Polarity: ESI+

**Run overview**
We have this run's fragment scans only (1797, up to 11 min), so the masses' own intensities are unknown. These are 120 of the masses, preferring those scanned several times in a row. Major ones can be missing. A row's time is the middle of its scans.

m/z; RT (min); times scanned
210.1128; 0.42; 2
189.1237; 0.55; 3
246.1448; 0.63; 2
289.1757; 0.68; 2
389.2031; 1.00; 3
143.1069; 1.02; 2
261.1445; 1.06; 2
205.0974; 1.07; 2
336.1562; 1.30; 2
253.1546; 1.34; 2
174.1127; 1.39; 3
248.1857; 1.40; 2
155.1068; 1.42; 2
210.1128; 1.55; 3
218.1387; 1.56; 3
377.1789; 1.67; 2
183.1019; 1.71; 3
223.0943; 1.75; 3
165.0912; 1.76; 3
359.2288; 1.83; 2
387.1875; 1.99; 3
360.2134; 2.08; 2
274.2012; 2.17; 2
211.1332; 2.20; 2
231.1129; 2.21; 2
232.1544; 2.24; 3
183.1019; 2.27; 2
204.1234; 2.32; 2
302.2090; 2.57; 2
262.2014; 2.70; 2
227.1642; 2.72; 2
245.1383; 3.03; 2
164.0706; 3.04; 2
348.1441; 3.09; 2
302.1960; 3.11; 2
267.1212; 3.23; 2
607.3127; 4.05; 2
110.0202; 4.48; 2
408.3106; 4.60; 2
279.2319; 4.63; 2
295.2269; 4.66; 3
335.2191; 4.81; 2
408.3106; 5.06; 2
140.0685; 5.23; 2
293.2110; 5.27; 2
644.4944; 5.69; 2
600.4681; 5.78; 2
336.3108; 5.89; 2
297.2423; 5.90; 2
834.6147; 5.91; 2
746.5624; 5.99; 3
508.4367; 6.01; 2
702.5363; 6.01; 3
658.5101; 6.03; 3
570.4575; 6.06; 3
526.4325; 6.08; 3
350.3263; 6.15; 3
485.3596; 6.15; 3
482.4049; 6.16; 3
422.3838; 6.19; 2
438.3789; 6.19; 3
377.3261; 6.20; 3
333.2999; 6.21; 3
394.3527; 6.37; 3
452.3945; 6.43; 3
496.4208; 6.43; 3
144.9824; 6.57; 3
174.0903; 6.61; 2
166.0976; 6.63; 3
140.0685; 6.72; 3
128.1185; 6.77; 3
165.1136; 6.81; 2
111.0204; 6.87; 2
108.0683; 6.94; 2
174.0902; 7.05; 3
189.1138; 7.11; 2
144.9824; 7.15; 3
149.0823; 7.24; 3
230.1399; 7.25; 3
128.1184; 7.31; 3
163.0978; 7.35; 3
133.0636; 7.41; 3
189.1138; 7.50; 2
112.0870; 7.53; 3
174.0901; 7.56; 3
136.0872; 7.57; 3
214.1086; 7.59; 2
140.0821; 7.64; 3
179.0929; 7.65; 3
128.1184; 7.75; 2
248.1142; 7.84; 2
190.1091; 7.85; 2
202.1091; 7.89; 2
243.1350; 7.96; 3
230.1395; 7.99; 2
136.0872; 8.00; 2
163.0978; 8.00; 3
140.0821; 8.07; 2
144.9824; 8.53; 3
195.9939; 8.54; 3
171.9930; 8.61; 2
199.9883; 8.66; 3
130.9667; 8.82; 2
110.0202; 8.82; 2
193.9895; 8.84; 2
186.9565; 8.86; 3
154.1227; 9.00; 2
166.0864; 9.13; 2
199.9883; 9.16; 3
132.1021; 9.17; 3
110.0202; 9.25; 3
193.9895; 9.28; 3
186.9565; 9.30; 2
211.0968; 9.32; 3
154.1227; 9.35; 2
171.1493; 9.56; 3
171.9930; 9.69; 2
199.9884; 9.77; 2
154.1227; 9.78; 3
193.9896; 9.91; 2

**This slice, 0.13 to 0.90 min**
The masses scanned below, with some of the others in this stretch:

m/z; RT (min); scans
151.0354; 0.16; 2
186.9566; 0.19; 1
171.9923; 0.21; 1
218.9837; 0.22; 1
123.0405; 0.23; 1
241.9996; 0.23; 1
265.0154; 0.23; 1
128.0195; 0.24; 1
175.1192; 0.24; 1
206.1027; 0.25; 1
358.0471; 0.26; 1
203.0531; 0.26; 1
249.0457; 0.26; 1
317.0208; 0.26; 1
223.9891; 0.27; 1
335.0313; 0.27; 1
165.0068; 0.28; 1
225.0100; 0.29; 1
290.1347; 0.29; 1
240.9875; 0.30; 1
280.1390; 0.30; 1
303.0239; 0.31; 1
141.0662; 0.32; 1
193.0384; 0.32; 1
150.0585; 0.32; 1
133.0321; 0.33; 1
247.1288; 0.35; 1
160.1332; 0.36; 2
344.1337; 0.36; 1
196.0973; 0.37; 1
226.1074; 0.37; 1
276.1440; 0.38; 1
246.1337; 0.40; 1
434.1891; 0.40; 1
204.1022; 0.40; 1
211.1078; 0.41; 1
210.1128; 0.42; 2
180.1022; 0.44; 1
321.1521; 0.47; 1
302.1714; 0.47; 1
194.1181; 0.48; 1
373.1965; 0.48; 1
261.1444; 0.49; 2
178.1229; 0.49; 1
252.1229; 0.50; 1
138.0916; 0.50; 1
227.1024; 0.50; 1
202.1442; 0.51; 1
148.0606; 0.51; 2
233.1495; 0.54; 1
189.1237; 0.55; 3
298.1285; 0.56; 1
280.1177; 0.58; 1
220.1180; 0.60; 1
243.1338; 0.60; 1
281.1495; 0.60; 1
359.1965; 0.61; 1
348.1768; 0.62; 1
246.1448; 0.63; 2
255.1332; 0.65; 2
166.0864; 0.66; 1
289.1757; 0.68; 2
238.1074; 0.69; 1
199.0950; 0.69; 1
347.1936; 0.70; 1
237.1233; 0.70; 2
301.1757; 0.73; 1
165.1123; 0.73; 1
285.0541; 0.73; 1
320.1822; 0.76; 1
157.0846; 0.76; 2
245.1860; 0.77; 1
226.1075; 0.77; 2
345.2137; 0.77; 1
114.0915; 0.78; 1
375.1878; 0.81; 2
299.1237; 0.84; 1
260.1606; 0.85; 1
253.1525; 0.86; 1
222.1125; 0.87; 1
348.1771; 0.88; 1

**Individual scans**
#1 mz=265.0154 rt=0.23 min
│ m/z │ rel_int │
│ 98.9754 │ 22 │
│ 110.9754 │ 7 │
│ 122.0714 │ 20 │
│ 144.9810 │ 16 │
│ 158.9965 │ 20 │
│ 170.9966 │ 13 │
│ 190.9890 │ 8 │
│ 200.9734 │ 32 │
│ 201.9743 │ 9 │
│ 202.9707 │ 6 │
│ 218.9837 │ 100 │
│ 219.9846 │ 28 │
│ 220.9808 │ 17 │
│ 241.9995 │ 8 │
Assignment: Likely inorganic or metal-containing ion. Confidence 0.80.

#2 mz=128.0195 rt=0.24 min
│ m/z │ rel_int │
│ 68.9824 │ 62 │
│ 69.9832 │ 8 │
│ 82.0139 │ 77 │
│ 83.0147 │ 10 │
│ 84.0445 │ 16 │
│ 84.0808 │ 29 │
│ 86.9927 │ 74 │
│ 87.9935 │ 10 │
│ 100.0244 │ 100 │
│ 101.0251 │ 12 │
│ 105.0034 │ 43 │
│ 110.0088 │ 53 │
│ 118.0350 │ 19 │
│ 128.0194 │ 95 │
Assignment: Probably not a sample metabolite as such: magnesium adduct ion, MgC3H6NO3+. Confidence 0.69.

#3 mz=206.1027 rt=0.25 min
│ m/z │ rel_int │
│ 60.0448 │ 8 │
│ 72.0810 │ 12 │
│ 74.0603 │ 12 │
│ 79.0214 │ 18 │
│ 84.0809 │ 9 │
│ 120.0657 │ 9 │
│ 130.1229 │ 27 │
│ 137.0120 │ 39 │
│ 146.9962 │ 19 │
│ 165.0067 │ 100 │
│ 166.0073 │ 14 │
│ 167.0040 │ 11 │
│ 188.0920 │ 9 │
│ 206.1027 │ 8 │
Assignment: Ion formula probably C8H16NO5+. Another ion of the same compound would help confirm this. Some main peaks are unassigned, so the spectrum may be mixed.

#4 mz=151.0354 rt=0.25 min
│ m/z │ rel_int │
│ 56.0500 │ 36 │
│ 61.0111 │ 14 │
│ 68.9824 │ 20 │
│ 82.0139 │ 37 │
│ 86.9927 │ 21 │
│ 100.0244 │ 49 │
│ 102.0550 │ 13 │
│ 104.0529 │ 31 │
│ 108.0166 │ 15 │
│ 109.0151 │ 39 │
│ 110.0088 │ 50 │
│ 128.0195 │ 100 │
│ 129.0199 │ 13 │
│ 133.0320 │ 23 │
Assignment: Probably not a sample metabolite as such: magnesium adduct ion, MgC5H7N2O2+. A better scan would help confirm this. Confidence 0.77.

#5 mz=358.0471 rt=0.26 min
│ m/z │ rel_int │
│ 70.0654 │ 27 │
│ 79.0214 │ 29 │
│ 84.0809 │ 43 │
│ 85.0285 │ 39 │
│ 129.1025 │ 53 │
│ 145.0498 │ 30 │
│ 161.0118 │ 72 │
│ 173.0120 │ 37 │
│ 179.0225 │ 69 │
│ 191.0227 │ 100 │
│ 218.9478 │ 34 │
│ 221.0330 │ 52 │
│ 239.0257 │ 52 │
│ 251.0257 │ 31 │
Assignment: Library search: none. No confident formula. Small ions: 145.0498 C6H9O4+, 129.1025 C6H13N2O+, 85.0285 C4H5O2+, 84.0809 C5H10N+, 70.0654 C4H8N+. Possible markers: 84.0809 (lysine or pipecolate immonium), 70.0654 (proline immonium).

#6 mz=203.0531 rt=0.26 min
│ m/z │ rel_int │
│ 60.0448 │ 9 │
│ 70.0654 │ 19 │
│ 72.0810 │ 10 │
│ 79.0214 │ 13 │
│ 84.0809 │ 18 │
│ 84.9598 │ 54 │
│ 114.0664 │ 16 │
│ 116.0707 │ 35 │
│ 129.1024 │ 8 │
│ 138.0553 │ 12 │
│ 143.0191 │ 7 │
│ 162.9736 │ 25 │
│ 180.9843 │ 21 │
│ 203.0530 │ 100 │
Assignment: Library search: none. No confident formula. Small ions: 138.0553 C7H8NO2+, 60.0448 C2H6NO+.

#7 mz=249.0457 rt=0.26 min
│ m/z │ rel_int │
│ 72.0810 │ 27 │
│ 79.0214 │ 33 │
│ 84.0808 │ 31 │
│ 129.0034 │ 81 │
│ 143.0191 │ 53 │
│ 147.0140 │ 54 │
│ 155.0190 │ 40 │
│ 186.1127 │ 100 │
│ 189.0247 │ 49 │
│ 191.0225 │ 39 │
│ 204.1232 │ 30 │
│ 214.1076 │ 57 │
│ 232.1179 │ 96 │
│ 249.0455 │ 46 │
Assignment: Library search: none. No confident formula. Precursor loses C2H4O2 to 189.0247.

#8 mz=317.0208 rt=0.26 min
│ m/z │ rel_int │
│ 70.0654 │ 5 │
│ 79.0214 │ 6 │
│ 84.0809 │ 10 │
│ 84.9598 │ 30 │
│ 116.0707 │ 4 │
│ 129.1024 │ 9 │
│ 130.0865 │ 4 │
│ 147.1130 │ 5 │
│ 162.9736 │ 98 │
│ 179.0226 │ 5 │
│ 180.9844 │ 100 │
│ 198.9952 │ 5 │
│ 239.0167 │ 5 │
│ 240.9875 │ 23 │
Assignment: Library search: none. No confident formula. Small ions: 84.0809 C5H10N+, 70.0654 C4H8N+.

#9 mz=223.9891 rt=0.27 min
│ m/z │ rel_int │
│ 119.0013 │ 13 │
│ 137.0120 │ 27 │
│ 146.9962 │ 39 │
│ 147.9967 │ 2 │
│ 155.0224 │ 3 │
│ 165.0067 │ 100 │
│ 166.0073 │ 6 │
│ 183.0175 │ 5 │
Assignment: Likely inorganic or metal-containing ion. A better scan would help confirm this. Confidence 0.71.

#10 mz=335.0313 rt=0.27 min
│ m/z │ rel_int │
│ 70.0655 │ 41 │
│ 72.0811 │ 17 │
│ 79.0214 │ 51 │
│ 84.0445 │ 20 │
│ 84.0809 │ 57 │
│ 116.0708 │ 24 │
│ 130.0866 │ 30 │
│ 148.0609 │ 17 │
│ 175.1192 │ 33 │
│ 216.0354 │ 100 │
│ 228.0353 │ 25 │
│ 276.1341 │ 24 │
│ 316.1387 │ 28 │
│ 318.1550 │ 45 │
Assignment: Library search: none. No confident formula. Small ions: 148.0609 C5H10NO4+, 130.0866 C6H12NO2+, 116.0708 C5H10NO2+, 84.0809 C5H10N+, 84.0445 C4H6NO+, 72.0811 C4H10N+, 70.0655 C4H8N+. Possible markers: 84.0809 (lysine or pipecolate immonium), 84.0445 (glutamate or glutamine fragment), 70.0655 (proline immonium).

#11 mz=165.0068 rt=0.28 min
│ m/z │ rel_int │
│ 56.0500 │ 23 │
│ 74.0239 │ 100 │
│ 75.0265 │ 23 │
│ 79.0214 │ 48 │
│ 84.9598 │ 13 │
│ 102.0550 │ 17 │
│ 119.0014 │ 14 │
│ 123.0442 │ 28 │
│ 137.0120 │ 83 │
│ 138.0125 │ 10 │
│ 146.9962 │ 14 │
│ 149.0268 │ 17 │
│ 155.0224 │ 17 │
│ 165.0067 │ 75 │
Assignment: The ion is C5H6KN2O2+. May be an in-source fragment. Confidence 0.98.
Peak assignments:
165.0067 = precursor
146.9962 = C5H4KN2O+ (H2O lost)
137.0120 = C4H6KN2O+ (CO lost)
119.0014 = C4H4KN2+ (CH2O2 lost)
74.0239 = C2H4NO2+ (C3H2KN lost)
56.0500 = C3H6N+

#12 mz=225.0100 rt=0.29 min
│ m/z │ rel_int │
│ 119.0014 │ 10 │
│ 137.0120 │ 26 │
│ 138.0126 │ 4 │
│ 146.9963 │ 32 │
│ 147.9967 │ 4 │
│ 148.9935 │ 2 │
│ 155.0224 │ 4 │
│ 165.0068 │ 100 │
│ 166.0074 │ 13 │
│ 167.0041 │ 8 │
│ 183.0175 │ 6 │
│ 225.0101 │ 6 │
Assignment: Ion formula probably C7H10KN2O2S+. Confidence 0.85.
Peak assignments:
225.0101 = precursor
167.0041 = C5H8KN2S+ (C2H2O2 lost)
165.0068 = C5H6KN2O2+ (C2H4S lost)
155.0224 = C4H8KN2O2+ (C3H2S lost)
146.9963 = C5H4KN2O+ (C2H6OS lost)
137.0120 = C4H6KN2O+ (C3H4OS lost)
119.0014 = C4H4KN2+

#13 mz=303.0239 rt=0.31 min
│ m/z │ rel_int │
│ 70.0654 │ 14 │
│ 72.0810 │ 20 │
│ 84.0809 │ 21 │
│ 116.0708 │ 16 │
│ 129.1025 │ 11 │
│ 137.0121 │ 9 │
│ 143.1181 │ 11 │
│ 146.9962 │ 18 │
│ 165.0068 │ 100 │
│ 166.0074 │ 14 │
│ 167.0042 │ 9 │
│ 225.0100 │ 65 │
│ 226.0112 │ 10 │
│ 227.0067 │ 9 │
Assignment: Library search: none. No confident formula. Small ions: 84.0809 C5H10N+, 72.0810 C4H10N+, 70.0654 C4H8N+. Possible markers: 84.0809 (lysine or pipecolate immonium).

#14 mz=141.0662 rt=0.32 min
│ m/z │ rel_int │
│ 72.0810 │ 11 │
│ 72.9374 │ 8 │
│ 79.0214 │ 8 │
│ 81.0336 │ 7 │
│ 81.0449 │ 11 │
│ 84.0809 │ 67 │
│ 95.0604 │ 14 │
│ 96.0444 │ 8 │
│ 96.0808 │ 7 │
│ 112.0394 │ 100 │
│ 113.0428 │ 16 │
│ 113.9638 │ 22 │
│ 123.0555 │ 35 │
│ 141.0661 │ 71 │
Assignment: Likely formula C6H8N2O2 ([M+H]+, ion C6H9N2O2+). Confidence 0.75.
Possible structures for C6H8N2O2 [M+H]+ (probability):
0.20 imidazole propionate, O=C(O)CCc1c[nH]cn1
0.80 other
Peak assignments:
141.0661 = precursor
123.0555 = C6H7N2O+ (H2O lost)
112.0394 = C5H6NO2+ (CH3N lost)
96.0444 = C5H6NO+ (CH3NO lost)
95.0604 = C5H7N2+ (CH2O2 lost)
81.0449 = C4H5N2+ (C2H4O2 lost)
81.0336 = C5H5O+ (CH4N2O lost)

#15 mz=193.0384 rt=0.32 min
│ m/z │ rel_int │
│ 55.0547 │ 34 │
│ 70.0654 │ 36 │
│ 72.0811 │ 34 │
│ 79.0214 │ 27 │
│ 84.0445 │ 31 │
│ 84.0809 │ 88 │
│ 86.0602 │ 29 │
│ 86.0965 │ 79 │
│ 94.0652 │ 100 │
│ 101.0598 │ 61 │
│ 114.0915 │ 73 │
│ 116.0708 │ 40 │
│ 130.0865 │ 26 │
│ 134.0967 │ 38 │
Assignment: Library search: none. No confident formula. Small ions: 116.0708 C5H10NO2+, 101.0598 C5H9O2+, 86.0602 C4H8NO+, 84.0809 C5H10N+, 84.0445 C4H6NO+, 72.0811 C4H10N+, 70.0654 C4H8N+, 55.0547 C4H7+. Possible markers: 84.0809 (lysine or pipecolate immonium), 84.0445 (glutamate or glutamine fragment), 70.0654 (proline immonium).

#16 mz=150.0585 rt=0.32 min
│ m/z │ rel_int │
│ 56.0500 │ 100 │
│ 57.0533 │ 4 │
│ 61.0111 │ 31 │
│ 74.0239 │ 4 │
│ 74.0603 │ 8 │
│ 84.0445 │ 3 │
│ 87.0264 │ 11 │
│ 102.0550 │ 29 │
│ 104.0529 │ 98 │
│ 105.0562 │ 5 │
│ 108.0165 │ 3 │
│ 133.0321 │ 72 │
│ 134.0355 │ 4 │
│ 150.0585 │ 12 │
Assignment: Level 2: Methionine | C5H11NO2S | [M+H]+ | CSCCC(N)C(=O)O.
Peak assignments:
150.0585 = precursor
133.0321 = C5H9O2S+ (NH3 lost)
104.0529 = C4H10NS+ (CH2O2 lost)
102.0550 = C4H8NO2+ (CH4S lost)
87.0264 = C4H7S+ (CH5NO2 lost)
84.0445 = C4H6NO+
74.0603 = C3H8NO+ (C2H4OS lost)
74.0239 = C2H4NO2+ (C3H8S lost)
61.0111 = C2H5S+ (C3H7NO2 lost)
56.0500 = C3H6N+ (C2H6O2S lost)

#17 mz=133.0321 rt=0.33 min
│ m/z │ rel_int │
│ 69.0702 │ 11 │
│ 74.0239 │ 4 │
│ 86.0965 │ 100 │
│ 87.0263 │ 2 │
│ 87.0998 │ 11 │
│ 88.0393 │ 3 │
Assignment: Elutes with scan 16, and the two masses fit one molecule, C5H11NO2S, as [M+H]+ there and [M+H-NH3]+ here. Going by this scan only: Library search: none. No confident formula. Small ions: 69.0702 C5H9+.

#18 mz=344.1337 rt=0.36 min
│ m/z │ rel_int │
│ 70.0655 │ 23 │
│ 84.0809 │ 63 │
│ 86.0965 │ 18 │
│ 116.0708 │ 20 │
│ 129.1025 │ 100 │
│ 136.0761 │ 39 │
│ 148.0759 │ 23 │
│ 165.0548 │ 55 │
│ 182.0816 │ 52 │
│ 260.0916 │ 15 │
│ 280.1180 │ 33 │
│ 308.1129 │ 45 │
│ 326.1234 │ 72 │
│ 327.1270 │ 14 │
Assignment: The ion is C15H22NO8+. Confidence 1.00.
Peak assignments:
326.1234 = C15H20NO7+ (H2O lost)
308.1129 = C15H18NO6+ (2 H2O lost)
280.1180 = C14H18NO5+ (CH2O2 + H2O lost)
260.0916 = C14H14NO4+
182.0816 = C9H12NO3+
165.0548 = C9H9O3+
148.0759 = C9H10NO+
136.0761 = C8H10NO+
116.0708 = C5H10NO2+
86.0965 = C5H12N+
84.0809 = C5H10N+
70.0655 = C4H8N+

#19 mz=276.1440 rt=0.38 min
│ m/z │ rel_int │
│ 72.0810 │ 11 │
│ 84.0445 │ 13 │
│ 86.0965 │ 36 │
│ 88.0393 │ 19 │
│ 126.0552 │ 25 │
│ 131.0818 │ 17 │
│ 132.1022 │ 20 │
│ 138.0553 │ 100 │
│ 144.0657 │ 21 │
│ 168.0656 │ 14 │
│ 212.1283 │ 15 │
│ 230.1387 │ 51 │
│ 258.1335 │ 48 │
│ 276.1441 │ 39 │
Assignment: The ion is C12H22NO6+. A better scan would help confirm this. Confidence 0.92.
Peak assignments:
276.1441 = precursor
258.1335 = C12H20NO5+ (H2O lost)
230.1387 = C11H20NO4+ (CH2O2 lost)
212.1283 = C11H18NO3+ (CH2O2 + H2O lost)
144.0657 = C6H10NO3+
138.0553 = C7H8NO2+
132.1022 = C6H14NO2+
126.0552 = C6H8NO2+
88.0393 = C3H6NO2+
86.0965 = C5H12N+
84.0445 = C4H6NO+
72.0810 = C4H10N+

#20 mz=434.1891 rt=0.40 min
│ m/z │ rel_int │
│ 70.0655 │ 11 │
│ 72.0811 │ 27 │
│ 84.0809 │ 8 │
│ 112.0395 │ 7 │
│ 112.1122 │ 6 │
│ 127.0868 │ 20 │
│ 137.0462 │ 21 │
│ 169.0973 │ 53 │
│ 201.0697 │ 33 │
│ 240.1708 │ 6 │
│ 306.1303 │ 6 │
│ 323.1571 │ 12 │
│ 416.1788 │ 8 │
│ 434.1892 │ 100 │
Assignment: Likely formula C17H31N5O4S2 ([M+H]+, ion C17H32N5O4S2+). Confidence 0.86. Likely class: Carboxylic acids and derivatives.
Peak assignments:
434.1892 = precursor
416.1788 = C17H30N5O3S2+ (H2O lost)
323.1571 = C12H27N4O2S2+
306.1303 = C12H24N3O2S2+
240.1708 = C12H22N3O2+
169.0973 = C8H13N2O2+
127.0868 = C6H11N2O+
112.1122 = C7H14N+
112.0395 = C5H6NO2+
84.0809 = C5H10N+
72.0811 = C4H10N+
70.0655 = C4H8N+

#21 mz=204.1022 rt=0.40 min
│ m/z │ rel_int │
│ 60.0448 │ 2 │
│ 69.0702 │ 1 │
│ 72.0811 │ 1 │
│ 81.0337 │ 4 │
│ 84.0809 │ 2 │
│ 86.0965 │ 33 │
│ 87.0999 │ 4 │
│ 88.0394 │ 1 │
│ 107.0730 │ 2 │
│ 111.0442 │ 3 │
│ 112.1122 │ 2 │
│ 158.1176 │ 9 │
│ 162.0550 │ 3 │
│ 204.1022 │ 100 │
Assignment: Ion formula probably C12H14NO2+.

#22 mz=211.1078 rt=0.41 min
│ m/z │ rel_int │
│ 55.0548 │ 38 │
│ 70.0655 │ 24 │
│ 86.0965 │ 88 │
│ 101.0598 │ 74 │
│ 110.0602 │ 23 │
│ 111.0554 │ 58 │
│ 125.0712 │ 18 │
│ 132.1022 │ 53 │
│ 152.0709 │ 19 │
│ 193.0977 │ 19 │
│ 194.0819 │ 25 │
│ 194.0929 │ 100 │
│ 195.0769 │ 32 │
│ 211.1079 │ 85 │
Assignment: Ion formula probably C10H15N2O3+. Confidence 0.59.
Peak assignments:
211.1079 = precursor
195.0769 = C9H11N2O3+ (CH4 lost)
194.0819 = C10H12NO3+ (NH3 lost)
193.0977 = C10H13N2O2+ (H2O lost)
152.0709 = C8H10NO2+ (C2H5NO lost)
125.0712 = C6H9N2O+ (C4H6O2 lost)
111.0554 = C5H7N2O+
110.0602 = C6H8NO+
101.0598 = C5H9O2+
86.0965 = C5H12N+
70.0655 = C4H8N+
55.0548 = C4H7+

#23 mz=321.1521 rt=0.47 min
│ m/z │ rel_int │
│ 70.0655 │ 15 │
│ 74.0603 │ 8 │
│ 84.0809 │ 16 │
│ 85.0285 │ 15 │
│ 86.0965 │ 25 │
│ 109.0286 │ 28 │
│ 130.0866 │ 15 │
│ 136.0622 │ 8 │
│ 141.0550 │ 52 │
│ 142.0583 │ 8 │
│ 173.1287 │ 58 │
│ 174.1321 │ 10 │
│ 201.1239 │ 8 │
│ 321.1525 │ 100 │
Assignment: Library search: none. No confident formula. Small ions: 173.1287 C8H17N2O2+, 141.0550 C7H9O3+, 130.0866 C6H12NO2+, 109.0286 C6H5O2+, 86.0965 C5H12N+, 85.0285 C4H5O2+, 84.0809 C5H10N+, 74.0603 C3H8NO+, 70.0655 C4H8N+. Possible markers: 86.0965 (leucine or isoleucine immonium), 84.0809 (lysine or pipecolate immonium), 70.0655 (proline immonium).

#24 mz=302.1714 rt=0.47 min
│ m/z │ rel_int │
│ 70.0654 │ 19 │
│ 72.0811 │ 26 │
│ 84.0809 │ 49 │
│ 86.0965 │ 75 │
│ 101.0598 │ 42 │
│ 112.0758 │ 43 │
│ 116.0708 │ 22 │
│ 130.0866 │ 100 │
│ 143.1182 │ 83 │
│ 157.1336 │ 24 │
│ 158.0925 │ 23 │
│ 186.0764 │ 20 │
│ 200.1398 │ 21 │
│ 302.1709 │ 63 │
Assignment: Likely formula C13H23N3O5 ([M+H]+, ion C13H24N3O5+). Confidence 0.95.
Peak assignments:
302.1709 = precursor
200.1398 = C9H18N3O2+
186.0764 = C8H12NO4+
158.0925 = C6H12N3O2+
157.1336 = C8H17N2O+
143.1182 = C7H15N2O+
130.0866 = C6H12NO2+
116.0708 = C5H10NO2+
112.0758 = C6H10NO+
101.0598 = C5H9O2+
86.0965 = C5H12N+
84.0809 = C5H10N+
72.0811 = C4H10N+
70.0654 = C4H8N+

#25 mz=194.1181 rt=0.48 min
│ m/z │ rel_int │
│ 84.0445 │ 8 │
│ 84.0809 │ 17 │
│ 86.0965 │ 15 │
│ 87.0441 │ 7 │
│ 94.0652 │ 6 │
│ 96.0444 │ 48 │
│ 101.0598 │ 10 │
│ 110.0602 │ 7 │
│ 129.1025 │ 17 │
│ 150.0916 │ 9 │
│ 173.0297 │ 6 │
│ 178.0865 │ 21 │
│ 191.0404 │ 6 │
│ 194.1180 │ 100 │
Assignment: Likely formula C11H15NO2 ([M+H]+, ion C11H16NO2+). Confidence 0.73.
Peak assignments:
194.1180 = precursor
178.0865 = C10H12NO2+ (CH4 lost)
150.0916 = C9H12NO+ (C2H4O lost)
110.0602 = C6H8NO+ (C5H8O lost)
101.0598 = C5H9O2+ (C6H7N lost)
96.0444 = C5H6NO+ (C6H10O lost)
94.0652 = C6H8N+
87.0441 = C4H7O2+
86.0965 = C5H12N+
84.0809 = C5H10N+
84.0445 = C4H6NO+

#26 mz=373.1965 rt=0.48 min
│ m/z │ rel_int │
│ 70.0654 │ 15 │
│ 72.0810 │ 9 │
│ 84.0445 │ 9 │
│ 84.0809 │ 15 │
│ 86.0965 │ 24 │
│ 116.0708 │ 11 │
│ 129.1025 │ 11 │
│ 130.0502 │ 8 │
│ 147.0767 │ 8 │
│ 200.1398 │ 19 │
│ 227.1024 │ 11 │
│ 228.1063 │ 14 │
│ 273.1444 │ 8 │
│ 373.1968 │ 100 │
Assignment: Ion formula probably C17H29N2O7+. Another ion of the same compound would help confirm this. Confidence 0.52.
Peak assignments:
373.1968 = precursor
273.1444 = C12H21N2O5+
227.1024 = C10H15N2O4+
147.0767 = C5H11N2O3+
130.0502 = C5H8NO3+
129.1025 = C6H13N2O+
116.0708 = C5H10NO2+
86.0965 = C5H12N+
84.0809 = C5H10N+
84.0445 = C4H6NO+
72.0810 = C4H10N+
70.0654 = C4H8N+

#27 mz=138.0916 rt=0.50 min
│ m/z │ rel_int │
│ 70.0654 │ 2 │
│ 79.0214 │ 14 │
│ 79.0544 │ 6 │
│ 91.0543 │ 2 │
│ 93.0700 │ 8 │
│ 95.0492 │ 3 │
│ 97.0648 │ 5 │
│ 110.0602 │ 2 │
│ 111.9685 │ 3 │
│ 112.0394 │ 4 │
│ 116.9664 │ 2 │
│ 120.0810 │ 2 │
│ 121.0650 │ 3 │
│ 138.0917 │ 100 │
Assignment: Ion formula probably C8H12NO+. A better scan would help confirm this. Confidence 0.81.
Peak assignments:
138.0917 = precursor
121.0650 = C8H9O+ (NH3 lost)
120.0810 = C8H10N+ (H2O lost)
110.0602 = C6H8NO+ (C2H4 lost)
97.0648 = C6H9O+ (C2H3N lost)
95.0492 = C6H7O+ (C2H5N lost)
93.0700 = C7H9+ (CH3NO lost)
91.0543 = C7H7+ (CH5NO lost)
79.0544 = C6H7+ (C2H5NO lost)
70.0654 = C4H8N+ (C4H4O lost)

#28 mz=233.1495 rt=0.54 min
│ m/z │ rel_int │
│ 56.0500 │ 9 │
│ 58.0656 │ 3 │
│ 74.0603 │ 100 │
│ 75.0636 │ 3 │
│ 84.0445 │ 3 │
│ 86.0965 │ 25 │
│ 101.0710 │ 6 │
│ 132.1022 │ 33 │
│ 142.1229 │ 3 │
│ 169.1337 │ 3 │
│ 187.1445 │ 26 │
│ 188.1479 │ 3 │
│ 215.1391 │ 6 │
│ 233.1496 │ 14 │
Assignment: Likely formula C10H20N2O4 ([M+H]+, ion C10H21N2O4+). Confidence 0.99.
Peak assignments:
233.1496 = precursor
215.1391 = C10H19N2O3+ (H2O lost)
187.1445 = C9H19N2O2+ (CH2O2 lost)
132.1022 = C6H14NO2+
101.0710 = C4H9N2O+
86.0965 = C5H12N+
74.0603 = C3H8NO+
56.0500 = C3H6N+

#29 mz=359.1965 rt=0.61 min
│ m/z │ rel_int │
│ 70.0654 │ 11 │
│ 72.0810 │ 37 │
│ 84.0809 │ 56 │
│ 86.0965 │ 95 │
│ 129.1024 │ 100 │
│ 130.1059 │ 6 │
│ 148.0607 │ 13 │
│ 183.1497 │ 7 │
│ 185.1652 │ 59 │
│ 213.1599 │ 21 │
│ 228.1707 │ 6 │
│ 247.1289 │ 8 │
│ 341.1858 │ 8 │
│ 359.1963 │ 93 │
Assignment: Likely formula C20H26N2O4 ([M+H]+, ion C20H27N2O4+). Confidence 0.93.
Peak assignments:
359.1963 = precursor
341.1858 = C20H25N2O3+ (H2O lost)
213.1599 = C11H21N2O2+
185.1652 = C10H21N2O+
183.1497 = C10H19N2O+
148.0607 = C5H10NO4+
129.1024 = C6H13N2O+
86.0965 = C5H12N+
84.0809 = C5H10N+
72.0810 = C4H10N+
70.0654 = C4H8N+

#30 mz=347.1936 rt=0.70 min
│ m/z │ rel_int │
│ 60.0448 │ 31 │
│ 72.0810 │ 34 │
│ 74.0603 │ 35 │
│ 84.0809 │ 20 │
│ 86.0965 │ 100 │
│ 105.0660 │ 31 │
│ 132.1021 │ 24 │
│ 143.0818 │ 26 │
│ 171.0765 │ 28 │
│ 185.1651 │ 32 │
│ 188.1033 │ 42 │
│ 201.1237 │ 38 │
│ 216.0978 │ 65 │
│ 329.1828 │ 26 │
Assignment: Likely formula C14H26N4O6 ([M+H]+, ion C14H27N4O6+). Confidence 0.95.
Peak assignments:
329.1828 = C14H25N4O5+ (H2O lost)
216.0978 = C8H14N3O4+
201.1237 = C9H17N2O3+
188.1033 = C7H14N3O3+
185.1651 = C10H21N2O+
171.0765 = C7H11N2O3+
143.0818 = C6H11N2O2+
132.1021 = C6H14NO2+
105.0660 = C3H9N2O2+
86.0965 = C5H12N+
84.0809 = C5H10N+
74.0603 = C3H8NO+
72.0810 = C4H10N+
60.0448 = C2H6NO+

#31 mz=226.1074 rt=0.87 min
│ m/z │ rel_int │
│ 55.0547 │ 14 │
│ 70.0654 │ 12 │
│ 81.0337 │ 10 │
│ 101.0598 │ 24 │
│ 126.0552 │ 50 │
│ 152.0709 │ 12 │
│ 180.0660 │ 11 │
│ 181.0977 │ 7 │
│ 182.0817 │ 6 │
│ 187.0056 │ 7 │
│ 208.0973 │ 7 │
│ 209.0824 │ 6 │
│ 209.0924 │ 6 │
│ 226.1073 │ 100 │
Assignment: Likely formula C11H15NO4 ([M+H]+, ion C11H16NO4+). Confidence 0.87.
Possible structures for C11H15NO4 [M+H]+ (probability):
0.04 5-(3-hydroxy-2-methyl-4-oxo-1-pyridinyl)pentanoic acid, Cc1c(O)c(=O)ccn1CCCCC(=O)O
0.04 Cc1cc(O)cc(=O)n1CCCCC(=O)O (in silico)
0.03 4-(3,4-dimethyl-2,5-dioxopyrrol-1-yl)pentanoic acid, CC1=C(C)C(=O)N(C(C)CCC(=O)O)C1=O
0.89 other
Peak assignments:
226.1073 = precursor
208.0973 = C11H14NO3+ (H2O lost)
182.0817 = C9H12NO3+ (C2H4O lost)
180.0660 = C9H10NO3+ (C2H6O lost)
152.0709 = C8H10NO2+ (C3H6O2 lost)
126.0552 = C6H8NO2+
101.0598 = C5H9O2+
81.0337 = C5H5O+
70.0654 = C4H8N+
55.0547 = C4H7+

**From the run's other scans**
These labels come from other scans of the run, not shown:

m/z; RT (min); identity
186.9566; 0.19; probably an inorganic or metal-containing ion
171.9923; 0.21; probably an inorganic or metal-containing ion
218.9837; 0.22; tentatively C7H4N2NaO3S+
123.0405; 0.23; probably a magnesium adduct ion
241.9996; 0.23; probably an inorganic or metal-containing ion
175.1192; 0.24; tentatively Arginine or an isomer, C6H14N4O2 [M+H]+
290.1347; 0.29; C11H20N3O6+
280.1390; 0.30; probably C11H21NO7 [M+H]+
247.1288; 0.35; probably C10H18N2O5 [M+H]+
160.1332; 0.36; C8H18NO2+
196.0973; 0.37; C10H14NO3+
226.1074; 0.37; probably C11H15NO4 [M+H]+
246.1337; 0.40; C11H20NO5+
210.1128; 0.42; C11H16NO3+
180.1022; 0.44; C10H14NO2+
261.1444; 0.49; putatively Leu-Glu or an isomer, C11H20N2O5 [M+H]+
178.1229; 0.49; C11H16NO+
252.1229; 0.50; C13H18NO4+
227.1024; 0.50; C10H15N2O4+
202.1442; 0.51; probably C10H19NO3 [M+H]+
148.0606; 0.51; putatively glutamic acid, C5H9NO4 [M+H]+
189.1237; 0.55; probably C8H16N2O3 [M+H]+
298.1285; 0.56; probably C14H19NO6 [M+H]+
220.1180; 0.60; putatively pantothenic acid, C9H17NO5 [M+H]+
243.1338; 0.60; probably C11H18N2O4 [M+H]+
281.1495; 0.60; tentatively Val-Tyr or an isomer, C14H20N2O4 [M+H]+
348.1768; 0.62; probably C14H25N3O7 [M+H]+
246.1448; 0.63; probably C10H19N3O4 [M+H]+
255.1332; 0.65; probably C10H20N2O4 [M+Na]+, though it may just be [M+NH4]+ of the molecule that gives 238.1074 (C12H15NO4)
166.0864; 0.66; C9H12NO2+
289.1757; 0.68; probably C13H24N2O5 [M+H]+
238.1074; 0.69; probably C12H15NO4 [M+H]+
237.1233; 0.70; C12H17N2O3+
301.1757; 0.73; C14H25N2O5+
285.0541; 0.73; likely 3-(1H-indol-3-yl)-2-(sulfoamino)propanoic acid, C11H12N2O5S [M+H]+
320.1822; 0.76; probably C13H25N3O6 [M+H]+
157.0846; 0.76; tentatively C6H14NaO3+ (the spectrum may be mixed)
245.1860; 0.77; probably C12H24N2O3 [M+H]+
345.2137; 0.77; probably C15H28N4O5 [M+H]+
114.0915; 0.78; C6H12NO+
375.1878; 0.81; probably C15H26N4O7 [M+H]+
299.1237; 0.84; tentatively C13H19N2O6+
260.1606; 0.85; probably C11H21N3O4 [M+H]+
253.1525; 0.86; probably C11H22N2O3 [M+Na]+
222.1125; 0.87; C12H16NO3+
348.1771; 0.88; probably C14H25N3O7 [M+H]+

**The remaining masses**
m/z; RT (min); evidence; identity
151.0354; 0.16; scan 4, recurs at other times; probably a magnesium adduct ion (perhaps background, or a peak's tail)
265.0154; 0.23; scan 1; probably an inorganic or metal-containing ion
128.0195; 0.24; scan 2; probably a magnesium adduct ion
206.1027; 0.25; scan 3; tentatively C8H16NO5+ (the spectrum may be mixed)
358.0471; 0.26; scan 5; unknown
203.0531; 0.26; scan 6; unknown
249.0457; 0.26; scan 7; unknown
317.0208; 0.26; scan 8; unknown
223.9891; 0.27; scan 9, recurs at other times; probably an inorganic or metal-containing ion (perhaps background, or a peak's tail)
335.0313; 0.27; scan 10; unknown
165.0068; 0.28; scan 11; probably C5H6KN2O2+
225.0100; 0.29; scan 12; tentatively C7H10KN2O2S+
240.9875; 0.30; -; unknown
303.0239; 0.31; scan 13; unknown
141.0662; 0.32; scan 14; probably C6H8N2O2 [M+H]+
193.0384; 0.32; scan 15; unknown
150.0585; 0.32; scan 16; putatively Methionine, C5H11NO2S [M+H]+
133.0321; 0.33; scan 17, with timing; probably [M+H-NH3]+ of the molecule that gives 150.0585 (putatively Methionine)
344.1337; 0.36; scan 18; C15H22NO8+
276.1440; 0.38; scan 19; probably C12H22NO6+
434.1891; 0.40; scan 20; probably C17H31N5O4S2 [M+H]+
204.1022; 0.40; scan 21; tentatively C12H14NO2+
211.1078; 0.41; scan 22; tentatively C10H15N2O3+
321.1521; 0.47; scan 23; unknown
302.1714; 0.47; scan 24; probably C13H23N3O5 [M+H]+
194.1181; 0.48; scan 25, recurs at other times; probably C11H15NO2 [M+H]+ (perhaps background, or a peak's tail)
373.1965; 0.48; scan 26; tentatively C17H29N2O7+
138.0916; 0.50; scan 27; tentatively C8H12NO+
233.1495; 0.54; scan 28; probably C10H20N2O4 [M+H]+
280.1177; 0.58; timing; probably [M+H-H2O]+ of the molecule that gives 298.1285 (C14H19NO6)
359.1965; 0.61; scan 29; probably C20H26N2O4 [M+H]+
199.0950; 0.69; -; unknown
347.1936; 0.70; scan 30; probably C14H26N4O6 [M+H]+
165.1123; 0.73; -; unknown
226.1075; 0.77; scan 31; probably C11H15NO4 [M+H]+

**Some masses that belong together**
- At 0.32 min, 2 masses probably come from one molecule, putatively Methionine (C5H11NO2S): 150.0585 [M+H]+ and 133.0321 [M+H-NH3]+.
- At 0.56 min, 2 masses probably come from one molecule, C14H19NO6: 298.1285 [M+H]+ and 280.1177 [M+H-H2O]+.